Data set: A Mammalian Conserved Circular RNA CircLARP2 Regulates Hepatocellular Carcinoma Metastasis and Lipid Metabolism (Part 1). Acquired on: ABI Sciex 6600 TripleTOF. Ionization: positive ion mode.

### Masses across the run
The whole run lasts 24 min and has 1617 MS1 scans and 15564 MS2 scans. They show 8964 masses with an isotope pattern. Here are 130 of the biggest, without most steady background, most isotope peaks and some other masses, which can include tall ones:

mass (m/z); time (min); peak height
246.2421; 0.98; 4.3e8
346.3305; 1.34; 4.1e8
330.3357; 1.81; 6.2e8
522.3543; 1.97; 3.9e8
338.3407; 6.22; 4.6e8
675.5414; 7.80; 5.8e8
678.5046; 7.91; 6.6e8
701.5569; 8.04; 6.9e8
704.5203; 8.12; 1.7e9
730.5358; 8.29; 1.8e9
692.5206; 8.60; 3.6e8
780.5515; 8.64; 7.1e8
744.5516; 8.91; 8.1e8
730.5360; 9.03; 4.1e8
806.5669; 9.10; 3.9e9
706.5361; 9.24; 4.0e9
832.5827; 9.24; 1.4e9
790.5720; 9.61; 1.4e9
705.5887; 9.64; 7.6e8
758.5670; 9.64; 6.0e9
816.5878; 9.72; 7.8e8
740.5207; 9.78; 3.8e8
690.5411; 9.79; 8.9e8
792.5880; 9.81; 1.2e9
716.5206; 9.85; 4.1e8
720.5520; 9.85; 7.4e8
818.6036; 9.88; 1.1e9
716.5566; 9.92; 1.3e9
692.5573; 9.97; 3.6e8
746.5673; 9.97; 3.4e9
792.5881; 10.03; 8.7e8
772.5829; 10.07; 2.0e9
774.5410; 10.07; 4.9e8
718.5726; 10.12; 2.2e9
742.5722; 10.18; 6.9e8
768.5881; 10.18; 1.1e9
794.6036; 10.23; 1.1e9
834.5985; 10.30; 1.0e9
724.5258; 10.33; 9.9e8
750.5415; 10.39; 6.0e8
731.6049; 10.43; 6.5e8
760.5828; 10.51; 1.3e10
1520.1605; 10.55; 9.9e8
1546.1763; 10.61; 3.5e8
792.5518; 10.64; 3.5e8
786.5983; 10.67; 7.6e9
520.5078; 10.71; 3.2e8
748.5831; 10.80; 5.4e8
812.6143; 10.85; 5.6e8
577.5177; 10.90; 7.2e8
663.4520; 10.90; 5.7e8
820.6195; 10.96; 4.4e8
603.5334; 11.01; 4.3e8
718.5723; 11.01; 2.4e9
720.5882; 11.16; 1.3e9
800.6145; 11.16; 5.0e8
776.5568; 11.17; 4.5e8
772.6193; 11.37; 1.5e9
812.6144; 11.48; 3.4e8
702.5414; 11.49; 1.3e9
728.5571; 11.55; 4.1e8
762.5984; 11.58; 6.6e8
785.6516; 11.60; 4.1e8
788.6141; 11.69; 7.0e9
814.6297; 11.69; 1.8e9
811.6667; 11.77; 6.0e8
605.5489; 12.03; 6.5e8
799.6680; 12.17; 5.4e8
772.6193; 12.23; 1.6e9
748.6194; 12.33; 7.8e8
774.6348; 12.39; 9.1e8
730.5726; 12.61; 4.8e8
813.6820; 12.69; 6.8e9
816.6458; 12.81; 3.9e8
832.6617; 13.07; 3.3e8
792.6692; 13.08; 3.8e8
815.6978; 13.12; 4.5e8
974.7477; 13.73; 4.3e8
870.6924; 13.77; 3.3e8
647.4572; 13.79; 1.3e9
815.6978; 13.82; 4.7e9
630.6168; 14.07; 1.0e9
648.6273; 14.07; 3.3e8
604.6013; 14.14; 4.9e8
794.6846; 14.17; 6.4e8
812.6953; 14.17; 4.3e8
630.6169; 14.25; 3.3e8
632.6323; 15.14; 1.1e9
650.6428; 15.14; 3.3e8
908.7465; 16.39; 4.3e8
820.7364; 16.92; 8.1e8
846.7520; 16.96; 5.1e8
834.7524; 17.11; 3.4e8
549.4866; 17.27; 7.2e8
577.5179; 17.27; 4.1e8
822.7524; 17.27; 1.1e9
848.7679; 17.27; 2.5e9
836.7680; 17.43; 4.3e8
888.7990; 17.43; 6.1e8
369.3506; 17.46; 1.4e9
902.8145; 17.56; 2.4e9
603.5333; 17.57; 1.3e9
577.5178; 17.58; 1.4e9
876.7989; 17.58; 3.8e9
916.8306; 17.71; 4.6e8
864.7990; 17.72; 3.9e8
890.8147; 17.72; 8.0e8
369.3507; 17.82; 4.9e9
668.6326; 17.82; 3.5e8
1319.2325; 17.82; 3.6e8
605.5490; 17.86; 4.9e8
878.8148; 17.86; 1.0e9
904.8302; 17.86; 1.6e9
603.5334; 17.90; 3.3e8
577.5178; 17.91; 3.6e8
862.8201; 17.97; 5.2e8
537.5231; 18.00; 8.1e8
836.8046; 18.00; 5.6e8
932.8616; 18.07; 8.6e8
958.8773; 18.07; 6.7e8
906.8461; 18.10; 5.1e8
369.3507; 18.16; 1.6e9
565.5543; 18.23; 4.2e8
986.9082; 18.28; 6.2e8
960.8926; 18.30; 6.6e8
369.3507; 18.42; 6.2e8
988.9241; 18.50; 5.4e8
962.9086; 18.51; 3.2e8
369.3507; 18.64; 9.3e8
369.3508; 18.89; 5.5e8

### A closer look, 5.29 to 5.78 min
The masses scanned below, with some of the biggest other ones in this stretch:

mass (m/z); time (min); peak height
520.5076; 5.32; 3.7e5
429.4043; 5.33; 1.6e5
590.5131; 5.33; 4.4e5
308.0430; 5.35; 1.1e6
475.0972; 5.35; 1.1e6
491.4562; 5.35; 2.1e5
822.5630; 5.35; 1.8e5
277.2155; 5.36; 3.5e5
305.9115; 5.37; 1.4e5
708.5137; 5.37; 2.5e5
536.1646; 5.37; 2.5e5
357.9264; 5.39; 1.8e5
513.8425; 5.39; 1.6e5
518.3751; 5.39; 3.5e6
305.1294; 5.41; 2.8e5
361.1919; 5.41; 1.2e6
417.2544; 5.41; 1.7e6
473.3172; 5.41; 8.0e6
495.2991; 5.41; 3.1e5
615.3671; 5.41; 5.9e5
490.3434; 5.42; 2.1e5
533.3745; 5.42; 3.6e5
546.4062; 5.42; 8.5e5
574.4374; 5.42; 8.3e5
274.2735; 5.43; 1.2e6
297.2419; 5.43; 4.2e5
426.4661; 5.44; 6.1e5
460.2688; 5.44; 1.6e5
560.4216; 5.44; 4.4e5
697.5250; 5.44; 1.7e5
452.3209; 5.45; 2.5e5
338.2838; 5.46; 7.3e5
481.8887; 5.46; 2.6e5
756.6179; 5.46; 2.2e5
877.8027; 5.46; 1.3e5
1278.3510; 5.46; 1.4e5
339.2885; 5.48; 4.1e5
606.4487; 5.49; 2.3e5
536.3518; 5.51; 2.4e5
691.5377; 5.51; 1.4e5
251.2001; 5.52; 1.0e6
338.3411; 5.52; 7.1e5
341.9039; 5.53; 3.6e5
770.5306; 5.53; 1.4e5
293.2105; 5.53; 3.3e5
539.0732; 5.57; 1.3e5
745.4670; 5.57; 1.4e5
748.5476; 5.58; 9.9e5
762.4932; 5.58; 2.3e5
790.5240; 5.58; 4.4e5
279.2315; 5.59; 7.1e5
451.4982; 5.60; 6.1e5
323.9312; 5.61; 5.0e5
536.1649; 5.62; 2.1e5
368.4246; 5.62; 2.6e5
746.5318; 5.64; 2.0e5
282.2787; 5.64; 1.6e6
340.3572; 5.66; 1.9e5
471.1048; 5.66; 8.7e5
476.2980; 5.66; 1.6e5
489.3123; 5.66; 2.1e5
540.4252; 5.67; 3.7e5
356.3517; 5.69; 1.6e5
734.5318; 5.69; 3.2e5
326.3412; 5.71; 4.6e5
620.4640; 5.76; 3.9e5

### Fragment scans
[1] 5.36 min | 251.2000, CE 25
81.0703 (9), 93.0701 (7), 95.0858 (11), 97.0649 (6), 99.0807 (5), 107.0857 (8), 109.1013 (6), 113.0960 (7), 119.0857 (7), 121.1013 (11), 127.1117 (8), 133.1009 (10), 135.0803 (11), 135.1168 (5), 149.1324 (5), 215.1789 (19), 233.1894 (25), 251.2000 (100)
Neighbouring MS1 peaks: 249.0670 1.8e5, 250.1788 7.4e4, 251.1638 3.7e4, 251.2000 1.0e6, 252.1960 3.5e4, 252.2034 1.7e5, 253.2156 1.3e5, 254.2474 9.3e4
The ion is C16H27O2+.
Fragment ions:
  251.2000 precursor
  233.1894 C16H25O+ loss of H2O
  215.1789 C16H23+ loss of 2 H2O
  149.1324 C11H17+
  135.1168 C10H15+
  135.0803 C9H11O+
  133.1009 C10H13+
  127.1117 C8H15O+
  121.1013 C9H13+
  119.0857 C9H11+
  113.0960 C7H13O+
  109.1013 C8H13+
  107.0857 C8H11+
  99.0807 C6H11O+
  97.0649 C6H9O+
  95.0858 C7H11+
  93.0701 C7H9+
  81.0703 C6H9+

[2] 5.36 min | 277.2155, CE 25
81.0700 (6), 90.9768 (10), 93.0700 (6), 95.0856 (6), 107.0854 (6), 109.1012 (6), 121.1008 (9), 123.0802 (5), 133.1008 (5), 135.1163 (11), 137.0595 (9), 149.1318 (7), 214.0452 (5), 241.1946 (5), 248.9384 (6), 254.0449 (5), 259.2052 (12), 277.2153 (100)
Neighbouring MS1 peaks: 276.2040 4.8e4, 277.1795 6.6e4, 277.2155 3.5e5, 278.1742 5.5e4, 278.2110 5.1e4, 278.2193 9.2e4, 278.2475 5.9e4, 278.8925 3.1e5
The ion is C18H29O2+.
Fragment ions:
  277.2153 precursor
  259.2052 C18H27O+ loss of H2O
  241.1946 C18H25+ loss of 2 H2O
  149.1318 C11H17+
  137.0595 C8H9O2+
  135.1163 C10H15+
  133.1008 C10H13+
  123.0802 C8H11O+
  121.1008 C9H13+
  109.1012 C8H13+
  107.0854 C8H11+
  95.0856 C7H11+
  93.0700 C7H9+
  81.0700 C6H9+

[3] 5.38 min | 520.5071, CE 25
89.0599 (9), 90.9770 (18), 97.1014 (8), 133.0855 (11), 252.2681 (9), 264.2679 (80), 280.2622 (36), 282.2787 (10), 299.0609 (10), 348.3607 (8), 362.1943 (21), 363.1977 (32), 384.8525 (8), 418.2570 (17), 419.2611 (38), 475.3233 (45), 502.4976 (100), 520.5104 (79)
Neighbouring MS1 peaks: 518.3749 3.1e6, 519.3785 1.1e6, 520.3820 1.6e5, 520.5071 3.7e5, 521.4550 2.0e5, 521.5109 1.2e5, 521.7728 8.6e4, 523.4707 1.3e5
Level 3: Cer 18:1;O2/16:0 | C34H67NO3 | [M+H-H2O]+.
Fragment ions:
  520.5104 precursor
  502.4976 C34H64NO+ loss of H2O
  282.2787 C18H36NO+
  264.2679 C18H34N+
  252.2681 C17H34N+
  97.1014 C7H13+

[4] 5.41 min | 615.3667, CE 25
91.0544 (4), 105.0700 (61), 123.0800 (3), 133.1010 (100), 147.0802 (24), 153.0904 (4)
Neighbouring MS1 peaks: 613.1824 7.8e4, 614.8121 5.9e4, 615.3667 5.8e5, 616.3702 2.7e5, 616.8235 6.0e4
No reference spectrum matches. No confident formula. By mass alone: 147.0802 C10H11O+, 133.1010 C10H13+, 105.0700 C8H9+.

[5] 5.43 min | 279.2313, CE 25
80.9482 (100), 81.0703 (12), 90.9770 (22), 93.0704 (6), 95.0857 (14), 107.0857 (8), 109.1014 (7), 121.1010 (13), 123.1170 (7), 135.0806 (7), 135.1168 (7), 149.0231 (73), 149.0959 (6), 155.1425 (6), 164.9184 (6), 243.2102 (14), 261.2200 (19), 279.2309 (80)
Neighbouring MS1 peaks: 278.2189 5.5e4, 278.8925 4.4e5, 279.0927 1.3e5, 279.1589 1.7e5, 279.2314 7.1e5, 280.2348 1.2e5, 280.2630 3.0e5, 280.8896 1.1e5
The ion is C18H31O2+. The spectrum may be mixed.

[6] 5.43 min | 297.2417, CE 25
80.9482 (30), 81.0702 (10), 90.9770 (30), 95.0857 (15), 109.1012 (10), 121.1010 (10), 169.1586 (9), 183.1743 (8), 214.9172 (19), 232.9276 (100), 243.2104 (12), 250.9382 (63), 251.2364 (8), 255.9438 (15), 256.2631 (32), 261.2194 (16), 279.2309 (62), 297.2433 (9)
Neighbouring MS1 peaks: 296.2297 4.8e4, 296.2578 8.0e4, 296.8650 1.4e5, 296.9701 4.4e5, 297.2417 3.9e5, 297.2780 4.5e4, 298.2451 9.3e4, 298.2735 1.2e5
The ion is C18H33O3+. Much of the strong signal is not assigned to this ion. The spectrum may be mixed.

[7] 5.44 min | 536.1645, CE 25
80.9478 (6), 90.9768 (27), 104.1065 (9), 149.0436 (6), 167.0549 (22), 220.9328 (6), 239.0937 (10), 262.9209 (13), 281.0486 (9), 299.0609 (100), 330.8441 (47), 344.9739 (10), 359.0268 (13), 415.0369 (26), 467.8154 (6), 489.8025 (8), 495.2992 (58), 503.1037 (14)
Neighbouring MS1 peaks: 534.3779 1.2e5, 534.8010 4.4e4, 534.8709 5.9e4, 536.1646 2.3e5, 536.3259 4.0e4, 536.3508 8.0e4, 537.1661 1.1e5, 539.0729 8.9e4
Reads as siloxane background ion.

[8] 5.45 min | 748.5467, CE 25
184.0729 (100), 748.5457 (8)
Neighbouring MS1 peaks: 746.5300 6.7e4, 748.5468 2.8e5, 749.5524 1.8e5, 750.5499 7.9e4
A weak lead: PC 32:1;O, C40H78NO9P, [M+H]+.
Fragment ions:
  748.5457 precursor
  184.0729 C5H15NO4P+

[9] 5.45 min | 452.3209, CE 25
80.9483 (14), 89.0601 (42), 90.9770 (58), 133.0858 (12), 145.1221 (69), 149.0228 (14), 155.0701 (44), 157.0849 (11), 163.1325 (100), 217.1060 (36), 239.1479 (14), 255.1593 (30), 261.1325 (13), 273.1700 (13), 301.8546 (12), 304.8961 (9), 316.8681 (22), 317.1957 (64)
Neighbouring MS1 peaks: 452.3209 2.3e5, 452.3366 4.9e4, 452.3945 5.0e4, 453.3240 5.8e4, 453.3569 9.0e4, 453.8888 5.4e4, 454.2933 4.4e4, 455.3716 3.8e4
[M+NH4]+ of C22H42O8; probably Bis[2-(2-butoxyethoxy)ethyl] hexandioate, CCCCOCCOCCOC(=O)CCCCC(=O)OCCOCCOCCCC or a near isomer.

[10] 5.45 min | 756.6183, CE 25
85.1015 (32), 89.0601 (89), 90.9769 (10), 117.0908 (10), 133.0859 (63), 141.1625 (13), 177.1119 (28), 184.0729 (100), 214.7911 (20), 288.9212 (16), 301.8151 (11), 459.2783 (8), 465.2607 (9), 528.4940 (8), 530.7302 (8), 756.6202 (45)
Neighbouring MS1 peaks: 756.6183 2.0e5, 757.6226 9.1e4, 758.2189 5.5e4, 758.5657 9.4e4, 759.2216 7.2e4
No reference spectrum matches. No confident formula. By mass alone: 133.0859 C6H13O3+, 117.0908 C6H13O2+, 89.0601 C4H9O2+, 85.1015 C6H13+. Possible markers: 133.0859 (polyethylene glycol unit), 89.0601 (polyethylene glycol unit).

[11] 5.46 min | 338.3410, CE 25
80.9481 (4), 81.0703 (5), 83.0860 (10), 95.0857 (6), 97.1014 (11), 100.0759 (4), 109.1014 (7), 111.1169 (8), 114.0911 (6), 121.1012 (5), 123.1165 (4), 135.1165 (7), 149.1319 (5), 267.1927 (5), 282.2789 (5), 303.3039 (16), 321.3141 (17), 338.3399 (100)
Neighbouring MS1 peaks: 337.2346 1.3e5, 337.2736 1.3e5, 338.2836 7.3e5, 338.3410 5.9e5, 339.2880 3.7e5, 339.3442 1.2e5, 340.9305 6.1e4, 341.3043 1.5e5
The ion is C22H44NO+. Likely class: Fatty Acyls. The spectrum may be mixed.
Fragment ions:
  338.3399 precursor
  303.3039 C22H39+ loss of H2O + NH3
  282.2789 C18H36NO+ loss of C4H8
  149.1319 C11H17+
  135.1165 C10H15+
  123.1165 C9H15+
  121.1012 C9H13+
  114.0911 C6H12NO+
  111.1169 C8H15+
  109.1014 C8H13+
  100.0759 C5H10NO+
  97.1014 C7H13+
  95.0857 C7H11+
  83.0860 C6H11+
  81.0703 C6H9+

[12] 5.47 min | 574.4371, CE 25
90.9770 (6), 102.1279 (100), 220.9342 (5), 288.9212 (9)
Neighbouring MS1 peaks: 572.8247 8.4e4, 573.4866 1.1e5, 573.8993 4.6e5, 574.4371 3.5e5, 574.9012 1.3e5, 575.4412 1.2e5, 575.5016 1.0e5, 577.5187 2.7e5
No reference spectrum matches. Tentative formulas, best first: C35H61NO3P+ 0.17. By mass alone: 102.1279 C6H16N+.

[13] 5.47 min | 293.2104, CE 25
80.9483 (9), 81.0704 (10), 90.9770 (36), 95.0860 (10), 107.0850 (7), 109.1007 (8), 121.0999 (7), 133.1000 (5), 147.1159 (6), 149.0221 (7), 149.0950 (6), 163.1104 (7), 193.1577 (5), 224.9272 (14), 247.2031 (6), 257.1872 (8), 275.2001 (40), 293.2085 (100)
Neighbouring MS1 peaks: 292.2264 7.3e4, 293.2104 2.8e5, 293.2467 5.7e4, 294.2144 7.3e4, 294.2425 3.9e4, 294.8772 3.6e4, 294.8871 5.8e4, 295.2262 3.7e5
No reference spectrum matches. No confident formula. Neutral losses: H2O to 275.2001. By mass alone: 95.0860 C7H11+, 81.0704 C6H9+.

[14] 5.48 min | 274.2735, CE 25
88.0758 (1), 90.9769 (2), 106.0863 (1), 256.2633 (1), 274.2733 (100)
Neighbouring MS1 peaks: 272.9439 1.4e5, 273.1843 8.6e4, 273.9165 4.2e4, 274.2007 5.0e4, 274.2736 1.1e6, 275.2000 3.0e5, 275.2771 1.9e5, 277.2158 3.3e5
The ion is C16H36NO2+.
Fragment ions:
  274.2733 precursor
  256.2633 C16H34NO+ loss of H2O
  106.0863 C4H12NO2+
  88.0758 C4H10NO+

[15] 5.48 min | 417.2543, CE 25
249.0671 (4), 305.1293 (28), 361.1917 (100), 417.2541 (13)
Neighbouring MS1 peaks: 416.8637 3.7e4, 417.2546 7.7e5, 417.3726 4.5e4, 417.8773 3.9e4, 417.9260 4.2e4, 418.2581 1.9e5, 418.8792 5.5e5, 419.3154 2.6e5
C25H38O3P+; most likely C25H37O3P as [M+H]+. No structure assigned.

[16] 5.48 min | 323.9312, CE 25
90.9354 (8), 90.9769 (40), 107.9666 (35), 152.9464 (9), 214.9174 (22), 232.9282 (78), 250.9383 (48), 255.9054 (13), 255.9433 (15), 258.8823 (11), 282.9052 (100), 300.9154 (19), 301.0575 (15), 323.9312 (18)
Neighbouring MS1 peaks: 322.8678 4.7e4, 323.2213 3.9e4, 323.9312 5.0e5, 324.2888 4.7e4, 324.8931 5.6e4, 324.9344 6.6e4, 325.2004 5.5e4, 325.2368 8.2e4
Reads as inorganic or metal-containing ion.

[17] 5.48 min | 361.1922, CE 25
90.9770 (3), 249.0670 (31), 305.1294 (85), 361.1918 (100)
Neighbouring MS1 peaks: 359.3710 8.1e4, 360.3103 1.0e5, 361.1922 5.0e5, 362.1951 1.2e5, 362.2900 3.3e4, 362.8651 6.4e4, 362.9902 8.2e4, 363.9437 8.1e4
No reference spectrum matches. Tentative formulas, best first: C21H30O3P+ 0.22.

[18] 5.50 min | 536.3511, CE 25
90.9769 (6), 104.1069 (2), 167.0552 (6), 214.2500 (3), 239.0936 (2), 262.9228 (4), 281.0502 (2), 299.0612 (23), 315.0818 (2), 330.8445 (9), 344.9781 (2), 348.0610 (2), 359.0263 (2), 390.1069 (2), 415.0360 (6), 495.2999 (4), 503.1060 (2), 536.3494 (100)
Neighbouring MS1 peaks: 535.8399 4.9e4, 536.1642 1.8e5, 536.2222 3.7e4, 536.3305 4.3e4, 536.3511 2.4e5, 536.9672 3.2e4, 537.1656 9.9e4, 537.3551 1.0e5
Reads as siloxane background ion. The spectrum may be mixed.

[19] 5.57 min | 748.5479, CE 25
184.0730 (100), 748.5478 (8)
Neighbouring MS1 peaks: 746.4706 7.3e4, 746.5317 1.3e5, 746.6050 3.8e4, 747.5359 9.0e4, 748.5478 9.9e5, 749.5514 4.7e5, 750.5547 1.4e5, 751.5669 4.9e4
A weak lead: PC 32:1;O, C40H78NO9P, [M+H]+.
Fragment ions:
  748.5478 precursor
  184.0730 C5H15NO4P+

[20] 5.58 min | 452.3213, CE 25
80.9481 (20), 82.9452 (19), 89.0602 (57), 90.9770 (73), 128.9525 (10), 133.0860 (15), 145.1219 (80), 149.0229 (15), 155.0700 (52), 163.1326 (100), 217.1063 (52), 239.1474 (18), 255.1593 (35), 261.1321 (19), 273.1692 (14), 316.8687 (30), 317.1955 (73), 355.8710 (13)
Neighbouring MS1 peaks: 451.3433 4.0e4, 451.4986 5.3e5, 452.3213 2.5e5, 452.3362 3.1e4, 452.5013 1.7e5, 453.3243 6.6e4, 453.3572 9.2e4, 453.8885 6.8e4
[M+NH4]+ of C22H42O8; probably Bis[2-(2-butoxyethoxy)ethyl] hexandioate, CCCCOCCOCCOC(=O)CCCCC(=O)OCCOCCOCCCC or a near isomer.
Fragment ions:
  217.1063 C10H17O5+
  163.1326 C8H19O3+
  155.0700 C8H11O3+
  149.0229 C8H5O3+
  145.1219 C8H17O2+
  133.0860 C6H13O3+
  89.0602 C4H9O2+
Structure candidates for C22H42O8 [M+NH4]+, most likely first:
  Bis[2-(2-butoxyethoxy)ethyl] hexandioate, CCCCOCCOCCOC(=O)CCCCC(=O)OCCOCCOCCCC: 0.34
  bis[2-(2-butoxyethoxy)ethyl] 2-propylpropanedioate, CCCCOCCOCCOC(=O)C(CCC)C(=O)OCCOCCOCCCC: 0.04
  bis[2-[2-(2-methylpropoxy)ethoxy]ethyl] hexanedioate, CC(C)COCCOCCOC(=O)CCCCC(=O)OCCOCCOCC(C)C: 0.04
  bis[2-(2-butoxyethoxy)ethyl] 3-methylpentanedioate, CCCCOCCOCCOC(=O)CC(C)CC(=O)OCCOCCOCCCC: 0.03
  not listed: 0.55

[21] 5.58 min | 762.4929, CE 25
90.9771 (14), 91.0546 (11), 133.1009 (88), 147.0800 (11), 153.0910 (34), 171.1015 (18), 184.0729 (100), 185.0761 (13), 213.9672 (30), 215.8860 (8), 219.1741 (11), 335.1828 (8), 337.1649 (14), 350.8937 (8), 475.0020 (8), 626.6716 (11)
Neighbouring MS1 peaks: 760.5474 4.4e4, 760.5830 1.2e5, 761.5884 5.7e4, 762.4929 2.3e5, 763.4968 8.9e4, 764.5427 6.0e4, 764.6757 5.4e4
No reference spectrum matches. No confident formula. By mass alone: 171.1015 C9H15O3+, 147.0800 C10H11O+, 133.1009 C10H13+, 91.0546 C7H7+.

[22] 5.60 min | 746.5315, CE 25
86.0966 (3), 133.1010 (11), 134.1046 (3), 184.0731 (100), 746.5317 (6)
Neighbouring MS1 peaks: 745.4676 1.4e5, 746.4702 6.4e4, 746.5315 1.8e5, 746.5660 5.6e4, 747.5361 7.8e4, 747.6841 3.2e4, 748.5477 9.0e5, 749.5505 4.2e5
A weak lead: PC 32:2;O, C40H76NO9P, [M+H]+.
Fragment ions:
  746.5317 precursor
  184.0731 C5H15NO4P+
  133.1010 C10H13+

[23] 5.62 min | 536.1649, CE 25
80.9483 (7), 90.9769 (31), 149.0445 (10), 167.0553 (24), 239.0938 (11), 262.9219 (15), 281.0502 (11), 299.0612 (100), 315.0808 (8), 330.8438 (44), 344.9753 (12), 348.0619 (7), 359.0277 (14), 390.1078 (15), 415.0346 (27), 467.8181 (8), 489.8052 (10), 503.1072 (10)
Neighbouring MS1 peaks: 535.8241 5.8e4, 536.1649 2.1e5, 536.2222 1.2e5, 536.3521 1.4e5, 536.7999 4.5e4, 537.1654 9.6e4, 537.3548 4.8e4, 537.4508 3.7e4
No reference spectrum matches. No confident formula. By mass alone: 149.0445 C5H9O5+. The spectrum may be mixed.

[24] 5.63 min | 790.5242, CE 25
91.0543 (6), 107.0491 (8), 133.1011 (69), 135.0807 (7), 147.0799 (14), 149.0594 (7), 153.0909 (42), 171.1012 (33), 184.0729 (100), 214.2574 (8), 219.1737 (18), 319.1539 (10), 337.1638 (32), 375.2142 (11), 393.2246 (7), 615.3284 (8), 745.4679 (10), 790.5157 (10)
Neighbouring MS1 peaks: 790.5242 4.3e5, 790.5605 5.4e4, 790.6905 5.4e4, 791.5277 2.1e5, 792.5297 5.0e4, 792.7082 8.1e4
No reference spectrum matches. No confident formula. Neutral losses: C2H7N to 745.4679. By mass alone: 135.0807 C9H11O+, 133.1011 C10H13+, 107.0491 C7H7O+, 91.0543 C7H7+.

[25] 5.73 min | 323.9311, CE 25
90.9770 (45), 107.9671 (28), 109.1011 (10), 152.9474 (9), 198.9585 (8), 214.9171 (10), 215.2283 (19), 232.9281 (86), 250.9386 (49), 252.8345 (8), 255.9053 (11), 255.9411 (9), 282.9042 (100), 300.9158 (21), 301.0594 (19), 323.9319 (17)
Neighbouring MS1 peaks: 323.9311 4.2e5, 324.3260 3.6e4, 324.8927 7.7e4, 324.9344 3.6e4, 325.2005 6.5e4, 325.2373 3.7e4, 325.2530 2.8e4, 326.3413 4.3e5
Reads as inorganic or metal-containing ion.

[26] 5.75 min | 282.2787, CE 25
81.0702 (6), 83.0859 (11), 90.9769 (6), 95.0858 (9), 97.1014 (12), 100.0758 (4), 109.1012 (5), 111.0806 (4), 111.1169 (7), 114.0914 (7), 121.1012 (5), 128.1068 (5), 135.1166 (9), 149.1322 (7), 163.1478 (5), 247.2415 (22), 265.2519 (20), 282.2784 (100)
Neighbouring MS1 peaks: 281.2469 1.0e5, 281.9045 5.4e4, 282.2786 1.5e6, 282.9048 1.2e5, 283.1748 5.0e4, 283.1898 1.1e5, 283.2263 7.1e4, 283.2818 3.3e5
A weak lead: FA 18:1 amide, C18H35NO, [M+H]+.
Fragment ions:
  282.2784 precursor
  265.2519 C18H33O+ loss of NH3
  247.2415 C18H31+ loss of H2O + NH3
  149.1322 C11H17+
  135.1166 C10H15+
  128.1068 C7H14NO+
  121.1012 C9H13+
  114.0914 C6H12NO+
  111.1169 C8H15+
  111.0806 C7H11O+
  109.1012 C8H13+
  100.0758 C5H10NO+
  97.1014 C7H13+
  95.0858 C7H11+
  83.0859 C6H11+
  81.0702 C6H9+

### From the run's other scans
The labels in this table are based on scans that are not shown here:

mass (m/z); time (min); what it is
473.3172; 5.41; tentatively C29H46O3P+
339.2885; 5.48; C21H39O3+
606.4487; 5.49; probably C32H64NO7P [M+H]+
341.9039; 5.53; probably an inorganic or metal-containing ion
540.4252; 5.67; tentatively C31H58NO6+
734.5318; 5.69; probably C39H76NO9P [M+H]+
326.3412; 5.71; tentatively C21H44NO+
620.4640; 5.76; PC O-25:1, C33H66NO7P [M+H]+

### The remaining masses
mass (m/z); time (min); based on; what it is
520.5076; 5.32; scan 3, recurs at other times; Cer 18:1;O2/16:0, C34H67NO3 [M+H-H2O]+ (perhaps background, or a peak's tail)
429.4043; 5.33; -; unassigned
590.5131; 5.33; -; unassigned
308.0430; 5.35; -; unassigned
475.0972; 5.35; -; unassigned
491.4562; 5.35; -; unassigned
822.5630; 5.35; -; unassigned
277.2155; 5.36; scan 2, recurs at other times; C18H29O2+ (perhaps background, or a peak's tail)
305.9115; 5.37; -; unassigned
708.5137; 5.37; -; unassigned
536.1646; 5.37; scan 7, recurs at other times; probably a siloxane background ion (perhaps background, or a peak's tail)
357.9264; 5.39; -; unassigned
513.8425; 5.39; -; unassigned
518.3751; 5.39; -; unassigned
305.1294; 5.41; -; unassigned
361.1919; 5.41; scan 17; unassigned
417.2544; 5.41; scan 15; probably C25H37O3P [M+H]+
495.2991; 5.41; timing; probably [M+Na]+ of the molecule that gives 473.3172 (tentatively C29H45O3P)
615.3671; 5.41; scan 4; unassigned
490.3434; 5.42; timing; probably [M+NH4]+ of the molecule that gives 473.3172 (tentatively C29H45O3P)
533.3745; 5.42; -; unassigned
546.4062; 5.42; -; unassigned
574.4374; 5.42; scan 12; unassigned
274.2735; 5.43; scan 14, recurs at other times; C16H36NO2+ (perhaps background, or a peak's tail)
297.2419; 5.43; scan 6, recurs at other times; probably C18H33O3+ (the spectrum may be mixed) (perhaps background, or a peak's tail)
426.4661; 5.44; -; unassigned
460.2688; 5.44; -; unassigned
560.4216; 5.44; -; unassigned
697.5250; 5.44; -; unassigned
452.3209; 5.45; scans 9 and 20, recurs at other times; likely Bis[2-(2-butoxyethoxy)ethyl] hexandioate or an isomer, C22H42O8 [M+NH4]+, usually a lab contaminant (perhaps background, or a peak's tail)
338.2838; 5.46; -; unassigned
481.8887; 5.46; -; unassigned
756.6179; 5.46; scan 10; unassigned
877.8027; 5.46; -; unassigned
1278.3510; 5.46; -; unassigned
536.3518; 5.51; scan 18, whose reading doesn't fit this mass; unassigned
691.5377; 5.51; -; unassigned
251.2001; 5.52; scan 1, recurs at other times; C16H27O2+ (perhaps background, or a peak's tail)
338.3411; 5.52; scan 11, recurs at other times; C22H44NO+ (the spectrum may be mixed) (perhaps background, or a peak's tail)
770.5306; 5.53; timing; probably [M+Na]+ of the molecule that gives 748.5476 (tentatively PC 32:1;O)
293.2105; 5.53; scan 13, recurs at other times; unassigned (perhaps background, or a peak's tail)
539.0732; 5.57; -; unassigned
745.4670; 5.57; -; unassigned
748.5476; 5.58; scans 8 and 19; tentatively PC 32:1;O, C40H78NO9P [M+H]+
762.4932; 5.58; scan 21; unassigned
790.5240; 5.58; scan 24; unassigned
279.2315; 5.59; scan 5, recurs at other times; probably C18H31O2+ (the spectrum may be mixed) (perhaps background, or a peak's tail)
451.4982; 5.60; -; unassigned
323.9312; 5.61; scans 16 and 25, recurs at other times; probably an inorganic or metal-containing ion (perhaps background, or a peak's tail)
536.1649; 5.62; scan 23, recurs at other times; unassigned (perhaps background, or a peak's tail)
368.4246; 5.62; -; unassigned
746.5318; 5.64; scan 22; tentatively PC 32:2;O, C40H76NO9P [M+H]+
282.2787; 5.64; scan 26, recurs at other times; tentatively FA 18:1 amide, C18H35NO [M+H]+, usually a lab contaminant (perhaps background, or a peak's tail)
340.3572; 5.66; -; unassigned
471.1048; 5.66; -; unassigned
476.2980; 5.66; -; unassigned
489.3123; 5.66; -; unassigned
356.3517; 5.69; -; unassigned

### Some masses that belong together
- At 5.41 min, 3 masses probably come from one molecule, C29H45O3P: 473.3172 [M+H]+, 495.2991 [M+Na]+ and 490.3434 [M+NH4]+.
- At 5.58 min, 2 masses probably come from one molecule, tentatively PC 32:1;O (C40H78NO9P): 748.5476 [M+H]+ and 770.5306 [M+Na]+.